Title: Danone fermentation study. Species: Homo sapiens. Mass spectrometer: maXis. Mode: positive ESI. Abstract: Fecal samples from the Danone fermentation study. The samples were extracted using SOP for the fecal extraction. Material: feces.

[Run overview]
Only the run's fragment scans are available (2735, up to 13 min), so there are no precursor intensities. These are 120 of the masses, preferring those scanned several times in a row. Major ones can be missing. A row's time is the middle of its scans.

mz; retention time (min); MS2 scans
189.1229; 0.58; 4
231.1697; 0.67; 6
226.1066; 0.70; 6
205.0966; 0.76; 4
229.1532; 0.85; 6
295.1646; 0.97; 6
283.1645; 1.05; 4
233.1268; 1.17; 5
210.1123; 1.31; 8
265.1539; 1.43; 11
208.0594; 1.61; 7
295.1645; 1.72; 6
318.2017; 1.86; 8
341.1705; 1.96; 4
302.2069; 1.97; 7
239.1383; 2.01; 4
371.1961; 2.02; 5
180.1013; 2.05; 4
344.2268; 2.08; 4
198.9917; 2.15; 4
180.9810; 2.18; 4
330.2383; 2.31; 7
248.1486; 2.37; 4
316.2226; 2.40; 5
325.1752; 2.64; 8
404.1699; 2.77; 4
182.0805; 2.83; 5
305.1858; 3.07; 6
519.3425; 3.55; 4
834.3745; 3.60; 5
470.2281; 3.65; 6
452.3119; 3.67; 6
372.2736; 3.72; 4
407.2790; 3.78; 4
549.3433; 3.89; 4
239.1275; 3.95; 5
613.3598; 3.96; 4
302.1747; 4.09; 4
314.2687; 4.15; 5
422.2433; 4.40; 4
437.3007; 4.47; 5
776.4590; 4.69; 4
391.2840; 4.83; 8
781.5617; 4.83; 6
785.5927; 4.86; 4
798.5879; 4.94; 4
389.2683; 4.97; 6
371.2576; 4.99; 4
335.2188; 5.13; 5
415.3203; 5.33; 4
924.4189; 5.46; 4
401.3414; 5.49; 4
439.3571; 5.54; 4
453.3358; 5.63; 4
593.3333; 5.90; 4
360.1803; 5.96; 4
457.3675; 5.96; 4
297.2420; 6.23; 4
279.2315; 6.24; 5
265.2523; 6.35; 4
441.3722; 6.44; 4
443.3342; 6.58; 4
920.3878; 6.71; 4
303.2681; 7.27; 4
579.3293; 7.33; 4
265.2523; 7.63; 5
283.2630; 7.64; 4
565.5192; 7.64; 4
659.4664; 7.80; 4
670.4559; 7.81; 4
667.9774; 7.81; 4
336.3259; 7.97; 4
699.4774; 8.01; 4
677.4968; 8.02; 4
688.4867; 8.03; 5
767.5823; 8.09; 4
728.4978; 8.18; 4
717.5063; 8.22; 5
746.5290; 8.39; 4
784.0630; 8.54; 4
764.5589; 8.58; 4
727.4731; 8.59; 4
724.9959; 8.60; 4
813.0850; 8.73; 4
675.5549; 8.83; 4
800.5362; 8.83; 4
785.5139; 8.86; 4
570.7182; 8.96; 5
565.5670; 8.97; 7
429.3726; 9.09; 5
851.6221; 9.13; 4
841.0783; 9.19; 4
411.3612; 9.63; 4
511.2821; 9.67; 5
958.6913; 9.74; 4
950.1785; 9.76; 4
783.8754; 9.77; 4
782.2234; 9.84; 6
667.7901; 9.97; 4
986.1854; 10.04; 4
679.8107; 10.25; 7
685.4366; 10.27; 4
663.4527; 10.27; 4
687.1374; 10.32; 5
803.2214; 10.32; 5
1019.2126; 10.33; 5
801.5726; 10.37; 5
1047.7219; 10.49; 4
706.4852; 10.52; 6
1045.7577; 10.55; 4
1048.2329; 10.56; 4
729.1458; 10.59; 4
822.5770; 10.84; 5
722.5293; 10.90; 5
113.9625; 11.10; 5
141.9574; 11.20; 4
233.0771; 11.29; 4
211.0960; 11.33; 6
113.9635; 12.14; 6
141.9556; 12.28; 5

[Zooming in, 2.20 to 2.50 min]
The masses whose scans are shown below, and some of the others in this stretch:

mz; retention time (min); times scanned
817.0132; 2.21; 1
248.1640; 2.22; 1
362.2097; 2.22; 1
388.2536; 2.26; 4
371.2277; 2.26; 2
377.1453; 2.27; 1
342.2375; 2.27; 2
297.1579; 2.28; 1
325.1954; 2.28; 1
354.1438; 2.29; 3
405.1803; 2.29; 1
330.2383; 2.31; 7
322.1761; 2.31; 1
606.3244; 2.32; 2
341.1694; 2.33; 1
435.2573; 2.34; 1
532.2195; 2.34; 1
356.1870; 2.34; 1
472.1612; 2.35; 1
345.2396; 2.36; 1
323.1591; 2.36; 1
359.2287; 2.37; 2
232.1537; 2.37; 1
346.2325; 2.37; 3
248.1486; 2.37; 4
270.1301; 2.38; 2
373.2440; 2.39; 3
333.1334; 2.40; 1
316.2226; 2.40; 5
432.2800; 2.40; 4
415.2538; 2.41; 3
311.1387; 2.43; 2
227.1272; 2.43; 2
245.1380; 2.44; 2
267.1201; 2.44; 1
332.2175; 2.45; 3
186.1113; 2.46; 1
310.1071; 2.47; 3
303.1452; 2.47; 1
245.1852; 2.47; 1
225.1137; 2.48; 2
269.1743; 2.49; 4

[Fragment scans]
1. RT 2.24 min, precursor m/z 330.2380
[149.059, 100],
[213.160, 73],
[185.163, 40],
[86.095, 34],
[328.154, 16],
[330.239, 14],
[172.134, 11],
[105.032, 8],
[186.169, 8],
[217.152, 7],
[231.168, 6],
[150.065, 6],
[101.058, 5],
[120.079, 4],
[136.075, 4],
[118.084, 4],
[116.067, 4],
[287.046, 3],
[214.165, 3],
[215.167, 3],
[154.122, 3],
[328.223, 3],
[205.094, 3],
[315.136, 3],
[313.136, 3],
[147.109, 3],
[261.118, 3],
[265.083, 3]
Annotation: C16H32N3O4+; most likely C16H31N3O4 as [M+H]+. No structure assigned. This scan alone may not settle the call.
Peaks:
330.239 C16H32N3O4+ precursor
231.168 C11H23N2O3+ loss of C5H9NO
185.163 C10H21N2O+
149.059 C9H9O2+
136.075 C8H10NO+
86.095 C5H12N+
Possible structures for C16H31N3O4 [M+H]+ (probability):
Val-Val-Ile, CCC(C)C(NC(=O)C(NC(=O)C(N)C(C)C)C(C)C)C(=O)O (0.06)
Val-Val-Leu, CC(C)CC(NC(=O)C(NC(=O)C(N)C(C)C)C(C)C)C(=O)O (0.05)
other (0.89)

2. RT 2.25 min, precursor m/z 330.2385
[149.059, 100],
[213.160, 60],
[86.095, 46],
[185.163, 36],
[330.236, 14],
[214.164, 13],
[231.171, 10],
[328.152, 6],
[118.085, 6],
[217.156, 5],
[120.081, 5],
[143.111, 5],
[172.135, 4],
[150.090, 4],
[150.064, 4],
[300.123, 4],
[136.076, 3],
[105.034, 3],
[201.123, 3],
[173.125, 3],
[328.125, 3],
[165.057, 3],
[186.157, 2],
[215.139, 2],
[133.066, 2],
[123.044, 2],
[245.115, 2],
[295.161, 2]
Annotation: Tentatively Ile-Val-Val, CCC(C)C(N)C(=O)NC(C(=O)NC(C(=O)O)C(C)C)C(C)C or a related isomer (C16H31N3O4, [M+H]+).
Peaks:
330.236 C16H32N3O4+ precursor
185.163 C10H21N2O+
150.090 C9H12NO+
149.059 C9H9O2+
118.085 C5H12NO2+
86.095 C5H12N+
Possible structures for C16H31N3O4 [M+H]+ (probability):
Ile-Val-Val, CCC(C)C(N)C(=O)NC(C(=O)NC(C(=O)O)C(C)C)C(C)C (0.23)
Leu-Val-Val, CC(C)CC(N)C(=O)NC(C(=O)NC(C(=O)O)C(C)C)C(C)C (0.12)
other (0.65)

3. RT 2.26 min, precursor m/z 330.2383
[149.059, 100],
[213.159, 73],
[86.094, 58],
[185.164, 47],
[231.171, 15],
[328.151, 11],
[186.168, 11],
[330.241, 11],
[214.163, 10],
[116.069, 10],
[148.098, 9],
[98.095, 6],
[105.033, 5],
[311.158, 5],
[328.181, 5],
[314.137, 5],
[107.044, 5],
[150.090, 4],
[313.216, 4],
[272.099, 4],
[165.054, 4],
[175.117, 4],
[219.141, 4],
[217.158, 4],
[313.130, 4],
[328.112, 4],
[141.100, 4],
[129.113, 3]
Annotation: C16H32N3O4+; most likely C16H31N3O4 as [M+H]+. No structure assigned.
Peaks:
330.241 C16H32N3O4+ precursor
213.159 C11H21N2O2+
185.164 C10H21N2O+
150.090 C9H12NO+
149.059 C9H9O2+
107.044 C2H7N2O3+
105.033 C7H5O+
Possible structures for C16H31N3O4 [M+H]+ (probability):
Ile-Val-Val, CCC(C)C(N)C(=O)NC(C(=O)NC(C(=O)O)C(C)C)C(C)C (0.23)
Leu-Val-Val, CC(C)CC(N)C(=O)NC(C(=O)NC(C(=O)O)C(C)C)C(C)C (0.12)
other (0.65)

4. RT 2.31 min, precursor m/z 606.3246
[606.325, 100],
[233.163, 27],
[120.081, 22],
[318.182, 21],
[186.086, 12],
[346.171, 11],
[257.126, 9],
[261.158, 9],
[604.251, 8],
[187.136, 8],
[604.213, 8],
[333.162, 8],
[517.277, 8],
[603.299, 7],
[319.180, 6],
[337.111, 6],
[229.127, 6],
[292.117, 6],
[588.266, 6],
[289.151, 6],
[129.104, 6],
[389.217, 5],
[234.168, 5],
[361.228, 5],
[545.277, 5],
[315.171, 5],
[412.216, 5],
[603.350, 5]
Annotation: Best ion formula, uncertain: C28H44N7O8+.
Peaks:
606.325 C28H44N7O8+ precursor
412.216 C18H30N5O6+
389.217 C20H29N4O4+
346.171 C13H24N5O6+
337.111 C12H15N7O5+•
319.180 C21H23N2O+
315.171 C21H21N3+•
261.158 C15H21N2O2+
257.126 C13H15N5O+•
229.127 C7H15N7O2+•
186.086 C7H12N3O3+
120.081 C8H10N+

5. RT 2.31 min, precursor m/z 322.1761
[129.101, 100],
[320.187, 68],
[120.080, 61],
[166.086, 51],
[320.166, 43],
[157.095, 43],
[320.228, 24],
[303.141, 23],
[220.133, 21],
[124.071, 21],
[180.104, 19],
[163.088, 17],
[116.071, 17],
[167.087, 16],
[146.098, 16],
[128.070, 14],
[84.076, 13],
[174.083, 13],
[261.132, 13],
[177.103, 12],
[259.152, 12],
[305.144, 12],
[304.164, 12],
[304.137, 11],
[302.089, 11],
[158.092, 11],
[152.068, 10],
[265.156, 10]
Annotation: C16H24N3O4+; most likely C16H23N3O4 as [M+H]+. No structure assigned.

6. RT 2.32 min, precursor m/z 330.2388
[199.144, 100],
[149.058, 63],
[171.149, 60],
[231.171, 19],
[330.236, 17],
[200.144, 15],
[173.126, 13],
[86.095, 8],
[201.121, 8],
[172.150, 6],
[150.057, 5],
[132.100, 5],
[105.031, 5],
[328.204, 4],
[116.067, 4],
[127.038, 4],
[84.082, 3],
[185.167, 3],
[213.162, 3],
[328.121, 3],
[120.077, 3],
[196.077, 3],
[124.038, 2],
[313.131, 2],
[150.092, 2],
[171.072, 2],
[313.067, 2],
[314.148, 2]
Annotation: C16H32N3O4+; most likely C16H31N3O4 as [M+H]+. No structure assigned.
Peaks:
330.236 C16H32N3O4+ precursor
199.144 C10H19N2O2+
171.149 C9H19N2O+
149.058 C9H9O2+
Possible structures for C16H31N3O4 [M+H]+ (probability):
Val-Val-Ile, CCC(C)C(NC(=O)C(NC(=O)C(N)C(C)C)C(C)C)C(=O)O (0.06)
Val-Val-Leu, CC(C)CC(NC(=O)C(NC(=O)C(N)C(C)C)C(C)C)C(=O)O (0.05)
other (0.89)

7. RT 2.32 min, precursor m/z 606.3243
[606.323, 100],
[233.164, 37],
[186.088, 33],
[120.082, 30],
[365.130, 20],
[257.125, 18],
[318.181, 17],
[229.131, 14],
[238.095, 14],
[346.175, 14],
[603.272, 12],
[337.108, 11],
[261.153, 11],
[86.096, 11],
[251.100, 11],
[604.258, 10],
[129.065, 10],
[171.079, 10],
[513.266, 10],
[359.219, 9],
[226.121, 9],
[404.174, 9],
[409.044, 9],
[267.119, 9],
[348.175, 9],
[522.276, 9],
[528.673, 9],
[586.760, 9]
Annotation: Best ion formula, uncertain: C28H44N7O8+.
Peaks:
606.323 C28H44N7O8+ precursor
404.174 C15H26N5O8+
365.130 C15H19N5O6+•
359.219 C22H31O4+
346.175 C18H24N3O4+
337.108 C9H17N6O8+
267.119 C10H15N6O3+
261.153 C10H21N4O4+
251.100 C10H13N5O3+•
238.095 C12H10N6+•
233.164 C14H21N2O+
229.131 C12H15N5+•
226.121 C15H16NO+
129.065 C5H9N2O2+
86.096 C5H12N+

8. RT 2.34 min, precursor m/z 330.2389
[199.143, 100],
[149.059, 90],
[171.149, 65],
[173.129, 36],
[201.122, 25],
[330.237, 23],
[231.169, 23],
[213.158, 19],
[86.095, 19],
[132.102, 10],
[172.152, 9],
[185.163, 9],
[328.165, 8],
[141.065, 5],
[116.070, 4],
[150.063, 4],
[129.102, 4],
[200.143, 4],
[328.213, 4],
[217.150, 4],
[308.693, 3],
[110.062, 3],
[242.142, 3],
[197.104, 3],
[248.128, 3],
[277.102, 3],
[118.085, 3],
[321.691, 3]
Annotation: C16H32N3O4+; most likely C16H31N3O4 as [M+H]+. No structure assigned.
Peaks:
330.237 C16H32N3O4+ precursor
231.169 C11H23N2O3+ loss of C5H9NO
201.122 C9H17N2O3+
199.143 C10H19N2O2+
185.163 C10H21N2O+
171.149 C9H19N2O+
149.059 C9H9O2+
141.065 C6H9N2O2+
132.102 C6H14NO2+
129.102 C6H13N2O+
116.070 C5H10NO2+
86.095 C5H12N+
Possible structures for C16H31N3O4 [M+H]+ (probability):
Val-Val-Ile, CCC(C)C(NC(=O)C(NC(=O)C(N)C(C)C)C(C)C)C(=O)O (0.06)
Val-Val-Leu, CC(C)CC(NC(=O)C(NC(=O)C(N)C(C)C)C(C)C)C(=O)O (0.05)
other (0.89)

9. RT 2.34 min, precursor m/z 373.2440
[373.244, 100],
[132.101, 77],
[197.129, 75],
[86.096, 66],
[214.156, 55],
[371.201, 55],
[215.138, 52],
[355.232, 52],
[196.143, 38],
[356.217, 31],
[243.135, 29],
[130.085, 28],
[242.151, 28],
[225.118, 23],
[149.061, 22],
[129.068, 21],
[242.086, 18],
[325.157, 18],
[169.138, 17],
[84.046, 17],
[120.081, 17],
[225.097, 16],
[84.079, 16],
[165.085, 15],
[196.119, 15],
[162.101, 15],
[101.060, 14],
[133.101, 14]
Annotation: C17H33N4O5+; most likely C17H32N4O5 as [M+H]+. No structure assigned.
Peaks:
373.244 C17H33N4O5+ precursor
356.217 C17H30N3O5+ loss of NH3
355.232 C17H31N4O4+ loss of H2O
243.135 C14H17N3O+•
225.118 C6H17N4O5+
215.138 C10H19N2O3+
196.143 C10H18N3O+
196.119 C10H16N2O2+•
165.085 C5H13N2O4+
162.101 C9H12N3+
133.101 C10H13+
132.101 C6H14NO2+
130.085 C6H12NO2+
129.068 C10H9+
120.081 C8H10N+
101.060 C5H9O2+
86.096 C5H12N+
Possible structures for C17H32N4O5 [M+H]+ (probability):
Gln-Leu-Leu, CC(C)CC(NC(=O)C(CC(C)C)NC(=O)C(N)CCC(N)=O)C(=O)O (0.06)
Gln-Ile-Leu, CCC(C)C(NC(=O)C(N)CCC(N)=O)C(=O)NC(CC(C)C)C(=O)O (0.04)
Gln-Leu-Ile, CCC(C)C(NC(=O)C(CC(C)C)NC(=O)C(N)CCC(N)=O)C(=O)O (0.03)
other (0.87)

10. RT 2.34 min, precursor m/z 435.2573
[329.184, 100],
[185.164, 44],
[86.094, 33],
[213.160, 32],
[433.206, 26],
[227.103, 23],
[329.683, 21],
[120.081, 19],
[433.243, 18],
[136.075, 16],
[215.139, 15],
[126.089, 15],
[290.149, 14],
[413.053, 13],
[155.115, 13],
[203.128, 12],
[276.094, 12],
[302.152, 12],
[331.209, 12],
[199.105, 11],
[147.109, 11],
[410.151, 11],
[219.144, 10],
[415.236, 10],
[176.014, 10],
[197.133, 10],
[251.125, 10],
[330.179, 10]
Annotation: Low-mass fragments fit 136.075 C8H10NO+, 120.081 C8H10N+. Often a marker: 136.075 (tyrosine immonium), 120.081 (phenylalanine immonium); isomers are possible. No confident formula. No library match.

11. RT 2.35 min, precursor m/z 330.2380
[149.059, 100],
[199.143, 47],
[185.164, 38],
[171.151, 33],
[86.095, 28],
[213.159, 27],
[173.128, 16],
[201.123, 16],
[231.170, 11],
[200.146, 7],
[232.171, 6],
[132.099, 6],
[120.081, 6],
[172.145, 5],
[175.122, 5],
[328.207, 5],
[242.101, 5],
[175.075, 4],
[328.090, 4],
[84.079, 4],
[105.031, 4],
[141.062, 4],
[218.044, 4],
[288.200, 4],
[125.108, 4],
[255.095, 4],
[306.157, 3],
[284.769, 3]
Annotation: C16H32N3O4+; most likely C16H31N3O4 as [M+H]+. No structure assigned.
Peaks:
231.170 C11H23N2O3+ loss of C5H9NO
213.159 C11H21N2O2+
199.143 C10H19N2O2+
185.164 C10H21N2O+
175.122 C11H15N2+
175.075 C11H11O2+
173.128 C8H17N2O2+
149.059 C9H9O2+
120.081 C8H10N+
Possible structures for C16H31N3O4 [M+H]+ (probability):
Val-Val-Ile, CCC(C)C(NC(=O)C(NC(=O)C(N)C(C)C)C(C)C)C(=O)O (0.06)
Val-Val-Leu, CC(C)CC(NC(=O)C(NC(=O)C(N)C(C)C)C(C)C)C(=O)O (0.05)
other (0.89)

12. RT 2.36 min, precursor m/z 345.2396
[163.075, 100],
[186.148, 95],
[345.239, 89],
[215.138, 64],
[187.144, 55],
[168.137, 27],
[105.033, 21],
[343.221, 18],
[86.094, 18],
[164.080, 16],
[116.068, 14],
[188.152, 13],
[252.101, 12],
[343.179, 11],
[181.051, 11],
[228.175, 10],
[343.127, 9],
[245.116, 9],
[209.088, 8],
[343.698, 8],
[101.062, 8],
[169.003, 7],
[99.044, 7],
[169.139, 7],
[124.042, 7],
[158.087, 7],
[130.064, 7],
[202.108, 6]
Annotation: Low-mass fragments fit 168.137 C10H18NO+, 130.064 C9H8N+. No confident formula. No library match.

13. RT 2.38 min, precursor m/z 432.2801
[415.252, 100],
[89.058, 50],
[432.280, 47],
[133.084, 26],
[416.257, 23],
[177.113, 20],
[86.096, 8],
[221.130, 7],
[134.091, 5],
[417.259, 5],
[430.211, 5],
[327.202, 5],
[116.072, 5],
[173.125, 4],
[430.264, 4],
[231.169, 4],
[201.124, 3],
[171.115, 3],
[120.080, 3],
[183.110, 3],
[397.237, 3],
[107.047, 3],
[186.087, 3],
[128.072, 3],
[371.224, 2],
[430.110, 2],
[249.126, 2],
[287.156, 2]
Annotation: The ion is C18H42NO10+. Class: Organooxygen compounds.
Peaks:
432.280 C18H42NO10+ precursor
415.252 C18H39O10+ loss of NH3
177.113 C11H15NO+•
133.084 C6H13O3+
89.058 C4H9O2+

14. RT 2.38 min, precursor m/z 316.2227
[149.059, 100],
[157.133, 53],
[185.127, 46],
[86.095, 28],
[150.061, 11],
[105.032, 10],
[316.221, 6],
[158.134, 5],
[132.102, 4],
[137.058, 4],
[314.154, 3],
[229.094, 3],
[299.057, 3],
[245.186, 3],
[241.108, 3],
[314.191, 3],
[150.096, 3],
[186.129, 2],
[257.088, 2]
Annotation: C15H30N3O4+; most likely C15H29N3O4 as [M+H]+. No structure assigned.
Peaks:
316.221 C15H30N3O4+ precursor
185.127 C9H17N2O2+
157.133 C8H17N2O+
149.059 C9H9O2+
105.032 C7H5O+
86.095 C5H12N+
Possible structures for C15H29N3O4 [M+H]+ (probability):
Ala-Leu-Leu, CC(C)CC(NC(=O)C(CC(C)C)NC(=O)C(C)N)C(=O)O (0.07)
Ala-Ile-Leu, CCC(C)C(NC(=O)C(C)N)C(=O)NC(CC(C)C)C(=O)O (0.04)
Ala-Ile-Ile, CCC(C)C(NC(=O)C(NC(=O)C(C)N)C(C)CC)C(=O)O (0.04)
Ala-Leu-Ile, CCC(C)C(NC(=O)C(CC(C)C)NC(=O)C(C)N)C(=O)O (0.04)
other (0.81)

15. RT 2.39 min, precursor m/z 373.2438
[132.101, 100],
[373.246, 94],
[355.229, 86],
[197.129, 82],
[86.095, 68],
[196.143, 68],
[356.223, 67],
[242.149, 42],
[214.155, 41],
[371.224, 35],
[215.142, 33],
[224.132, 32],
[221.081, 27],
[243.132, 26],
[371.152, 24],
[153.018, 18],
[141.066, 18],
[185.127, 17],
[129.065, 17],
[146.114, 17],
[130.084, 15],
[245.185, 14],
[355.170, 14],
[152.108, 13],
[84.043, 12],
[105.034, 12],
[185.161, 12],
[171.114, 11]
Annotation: Low-mass fragments fit 132.101 C6H14NO2+, 129.065 C5H9N2O2+. No confident formula. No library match.

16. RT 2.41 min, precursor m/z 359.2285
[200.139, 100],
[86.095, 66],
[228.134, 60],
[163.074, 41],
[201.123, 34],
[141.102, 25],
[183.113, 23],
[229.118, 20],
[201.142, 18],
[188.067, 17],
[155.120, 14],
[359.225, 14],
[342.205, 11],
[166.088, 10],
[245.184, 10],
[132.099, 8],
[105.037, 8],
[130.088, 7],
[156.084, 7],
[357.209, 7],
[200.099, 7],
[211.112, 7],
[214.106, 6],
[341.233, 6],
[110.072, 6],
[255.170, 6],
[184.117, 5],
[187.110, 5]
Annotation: Tentatively Asn-Leu-Ile, CCC(C)C(NC(=O)C(CC(C)C)NC(=O)C(N)CC(N)=O)C(=O)O or a related isomer (C16H30N4O5, [M+H]+).
Peaks:
359.225 C16H31N4O5+ precursor
255.170 C13H23N2O3+
245.184 C12H25N2O3+
228.134 C10H18N3O3+
214.106 C10H16NO4+
201.123 C9H17N2O3+
163.074 C10H11O2+
141.102 C7H13N2O+

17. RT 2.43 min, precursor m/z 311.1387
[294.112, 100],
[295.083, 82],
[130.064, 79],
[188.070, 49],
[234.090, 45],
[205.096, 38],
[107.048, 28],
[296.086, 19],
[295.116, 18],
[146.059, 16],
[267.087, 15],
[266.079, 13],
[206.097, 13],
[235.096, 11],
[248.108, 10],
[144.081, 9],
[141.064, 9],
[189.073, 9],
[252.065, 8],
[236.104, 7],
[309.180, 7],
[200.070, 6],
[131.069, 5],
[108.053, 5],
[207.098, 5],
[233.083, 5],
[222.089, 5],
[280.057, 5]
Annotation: The ion is C18H19N2O3+.
Peaks:
294.112 C18H16NO3+ loss of NH3
267.087 C16H13NO3+•
266.079 C16H12NO3+ loss of C2H7N
252.065 C15H10NO3+ loss of C3H9N
234.090 C16H12NO+ loss of C2H7NO2
222.089 C15H12NO+ loss of C3H7NO2
205.096 C11H13N2O2+
200.070 C12H10NO2+
188.070 C11H10NO2+
146.059 C9H8NO+
141.064 C6H9N2O2+
130.064 C9H8N+
107.048 C7H7O+

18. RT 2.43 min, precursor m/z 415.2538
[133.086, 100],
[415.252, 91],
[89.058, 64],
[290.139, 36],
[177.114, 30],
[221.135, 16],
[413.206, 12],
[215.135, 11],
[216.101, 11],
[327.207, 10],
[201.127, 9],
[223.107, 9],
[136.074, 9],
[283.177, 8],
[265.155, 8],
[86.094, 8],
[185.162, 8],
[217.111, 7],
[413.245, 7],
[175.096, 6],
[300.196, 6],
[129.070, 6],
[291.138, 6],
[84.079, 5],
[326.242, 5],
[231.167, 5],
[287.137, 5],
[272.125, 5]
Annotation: Likely Nonaethylene glycol, OCCOCCOCCOCCOCCOCCOCCOCCOCCO (C18H38O10, [M+H]+).
Peaks:
415.252 C18H39O10+ precursor
201.127 C14H17O+
175.096 C8H15O4+
133.086 C6H13O3+ (piece *CCOCCOCCO)
129.070 C10H9+
89.058 C4H9O2+ (piece *CCOCCO)
Possible structures for C18H38O10 [M+H]+ (probability):
Nonaethylene glycol, OCCOCCOCCOCCOCCOCCOCCOCCOCCO (0.82)
OCCOCCOCCOCC(COCCO)COCCOCCOCCO (0.04)
other (0.14)

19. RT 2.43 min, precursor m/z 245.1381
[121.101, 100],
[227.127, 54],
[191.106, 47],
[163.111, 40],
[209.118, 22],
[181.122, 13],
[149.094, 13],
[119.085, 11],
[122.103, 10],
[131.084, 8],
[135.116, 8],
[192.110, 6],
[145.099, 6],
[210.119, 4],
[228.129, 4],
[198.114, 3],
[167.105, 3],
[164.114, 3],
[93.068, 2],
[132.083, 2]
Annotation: C12H21O5+; most likely C12H20O5 as [M+H]+. No structure assigned.
Peaks:
227.127 C12H19O4+ loss of H2O
191.106 C12H15O2+ loss of 3 H2O
181.122 C11H17O2+ loss of CH2O2 + H2O
163.111 C11H15O+
149.094 C10H13O+
135.116 C10H15+
131.084 C10H11+
121.101 C9H13+
119.085 C9H11+

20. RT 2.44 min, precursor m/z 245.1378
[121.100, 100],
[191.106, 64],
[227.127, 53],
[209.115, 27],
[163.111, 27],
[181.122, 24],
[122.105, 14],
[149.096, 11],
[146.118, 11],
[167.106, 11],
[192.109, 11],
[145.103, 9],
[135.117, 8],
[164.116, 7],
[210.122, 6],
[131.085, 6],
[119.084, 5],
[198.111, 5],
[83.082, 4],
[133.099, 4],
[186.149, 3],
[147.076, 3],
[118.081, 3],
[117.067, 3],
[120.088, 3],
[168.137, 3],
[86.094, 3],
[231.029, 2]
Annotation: C12H21O5+; most likely C12H20O5 as [M+H]+. No structure assigned.
Peaks:
227.127 C12H19O4+ loss of H2O
191.106 C12H15O2+ loss of 3 H2O
181.122 C11H17O2+ loss of CH2O2 + H2O
167.106 C10H15O2+ loss of C2H6O3
163.111 C11H15O+
149.096 C10H13O+
131.085 C10H11+
121.100 C9H13+
119.084 C9H11+

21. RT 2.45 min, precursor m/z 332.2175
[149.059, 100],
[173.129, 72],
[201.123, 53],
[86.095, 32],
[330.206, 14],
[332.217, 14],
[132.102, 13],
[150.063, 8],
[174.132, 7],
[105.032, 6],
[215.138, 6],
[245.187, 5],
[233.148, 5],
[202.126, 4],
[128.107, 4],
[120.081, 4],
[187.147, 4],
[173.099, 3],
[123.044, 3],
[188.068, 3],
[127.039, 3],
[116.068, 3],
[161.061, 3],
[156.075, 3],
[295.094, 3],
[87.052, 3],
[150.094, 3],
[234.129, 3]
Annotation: C15H30N3O5+; most likely C15H29N3O5 as [M+H]+. No structure assigned.
Peaks:
332.217 C15H30N3O5+ precursor
233.148 C10H21N2O4+ loss of C5H9NO
215.138 C10H19N2O3+
201.123 C9H17N2O3+
149.059 C9H9O2+
132.102 C6H14NO2+
128.107 C7H14NO+
Possible structures for C15H29N3O5 [M+H]+ (probability):
Ser-Leu-Leu, CC(C)CC(NC(=O)C(CC(C)C)NC(=O)C(N)CO)C(=O)O (0.15)
Ser-Ile-Leu, CCC(C)C(NC(=O)C(N)CO)C(=O)NC(CC(C)C)C(=O)O (0.05)
Ser-Leu-Ile, CCC(C)C(NC(=O)C(CC(C)C)NC(=O)C(N)CO)C(=O)O (0.04)
Ser-Ile-Ile, CCC(C)C(NC(=O)C(NC(=O)C(N)CO)C(C)CC)C(=O)O (0.04)
other (0.72)

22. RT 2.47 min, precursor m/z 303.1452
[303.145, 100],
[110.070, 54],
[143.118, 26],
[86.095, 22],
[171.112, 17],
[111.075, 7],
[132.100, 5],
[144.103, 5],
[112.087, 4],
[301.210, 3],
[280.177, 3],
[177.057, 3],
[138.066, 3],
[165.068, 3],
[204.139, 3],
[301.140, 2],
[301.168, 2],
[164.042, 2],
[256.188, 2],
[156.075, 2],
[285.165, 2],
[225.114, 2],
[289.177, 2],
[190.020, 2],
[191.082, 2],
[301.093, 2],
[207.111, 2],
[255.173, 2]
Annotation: Low-mass fragments fit 171.112 C8H15N2O2+, 143.118 C7H15N2O+, 110.070 C5H8N3+. Often a marker: 110.070 (histidine immonium); isomers are possible. No confident formula. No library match.

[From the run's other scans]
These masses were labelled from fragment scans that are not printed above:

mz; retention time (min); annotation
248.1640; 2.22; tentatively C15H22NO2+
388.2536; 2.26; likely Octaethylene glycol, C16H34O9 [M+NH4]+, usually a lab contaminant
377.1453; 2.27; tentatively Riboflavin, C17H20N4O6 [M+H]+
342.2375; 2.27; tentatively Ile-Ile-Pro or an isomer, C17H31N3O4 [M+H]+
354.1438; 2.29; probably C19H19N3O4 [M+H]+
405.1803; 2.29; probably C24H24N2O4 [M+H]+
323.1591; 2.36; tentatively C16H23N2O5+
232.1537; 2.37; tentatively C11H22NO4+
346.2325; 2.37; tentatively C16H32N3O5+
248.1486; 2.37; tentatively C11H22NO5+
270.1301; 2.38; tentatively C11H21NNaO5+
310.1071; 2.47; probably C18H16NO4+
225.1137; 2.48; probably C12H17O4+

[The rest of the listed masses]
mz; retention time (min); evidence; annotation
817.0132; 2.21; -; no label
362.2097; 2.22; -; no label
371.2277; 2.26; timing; probably [M+H]+ of the molecule that gives 388.2536 (likely Octaethylene glycol), usually a lab contaminant
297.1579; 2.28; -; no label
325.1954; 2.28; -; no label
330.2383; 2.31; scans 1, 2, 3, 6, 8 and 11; tentatively Ile-Val-Val or an isomer, C16H31N3O4 [M+H]+
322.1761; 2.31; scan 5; probably C16H23N3O4 [M+H]+
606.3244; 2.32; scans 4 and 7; tentatively C28H44N7O8+
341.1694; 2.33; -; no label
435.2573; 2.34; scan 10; no label
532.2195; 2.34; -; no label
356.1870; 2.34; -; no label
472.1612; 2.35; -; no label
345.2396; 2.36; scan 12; no label
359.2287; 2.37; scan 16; tentatively Asn-Leu-Ile or an isomer, C16H30N4O5 [M+H]+
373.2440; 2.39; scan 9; probably C17H32N4O5 [M+H]+
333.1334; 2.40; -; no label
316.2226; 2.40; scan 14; probably C15H29N3O4 [M+H]+
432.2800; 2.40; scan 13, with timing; probably [M+NH4]+ of the molecule that gives 415.2538 (likely Nonaethylene glycol), usually a lab contaminant
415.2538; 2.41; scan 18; likely Nonaethylene glycol, C18H38O10 [M+H]+, usually a lab contaminant
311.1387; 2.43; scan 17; C18H19N2O3+
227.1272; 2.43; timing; probably [M+H-H2O]+ of the molecule that gives 245.1380 (C12H20O5)
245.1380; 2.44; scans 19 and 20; probably C12H20O5 [M+H]+
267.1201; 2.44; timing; probably [M+Na]+ of the molecule that gives 245.1380 (C12H20O5)
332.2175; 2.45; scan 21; probably C15H29N3O5 [M+H]+
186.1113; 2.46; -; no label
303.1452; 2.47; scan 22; no label
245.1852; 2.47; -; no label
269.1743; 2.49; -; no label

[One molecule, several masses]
- At 2.26 min, 2 masses probably come from one molecule, likely Octaethylene glycol (C16H34O9), usually a lab contaminant: 388.2536 [M+NH4]+ and 371.2277 [M+H]+.
- At 2.41 min, 2 masses probably come from one molecule, likely Nonaethylene glycol (C18H38O10), usually a lab contaminant: 415.2538 [M+H]+ and 432.2800 [M+NH4]+.
- At 2.44 min, 3 masses probably come from one molecule, C12H20O5: 245.1380 [M+H]+, 267.1201 [M+Na]+ and 227.1272 [M+H-H2O]+.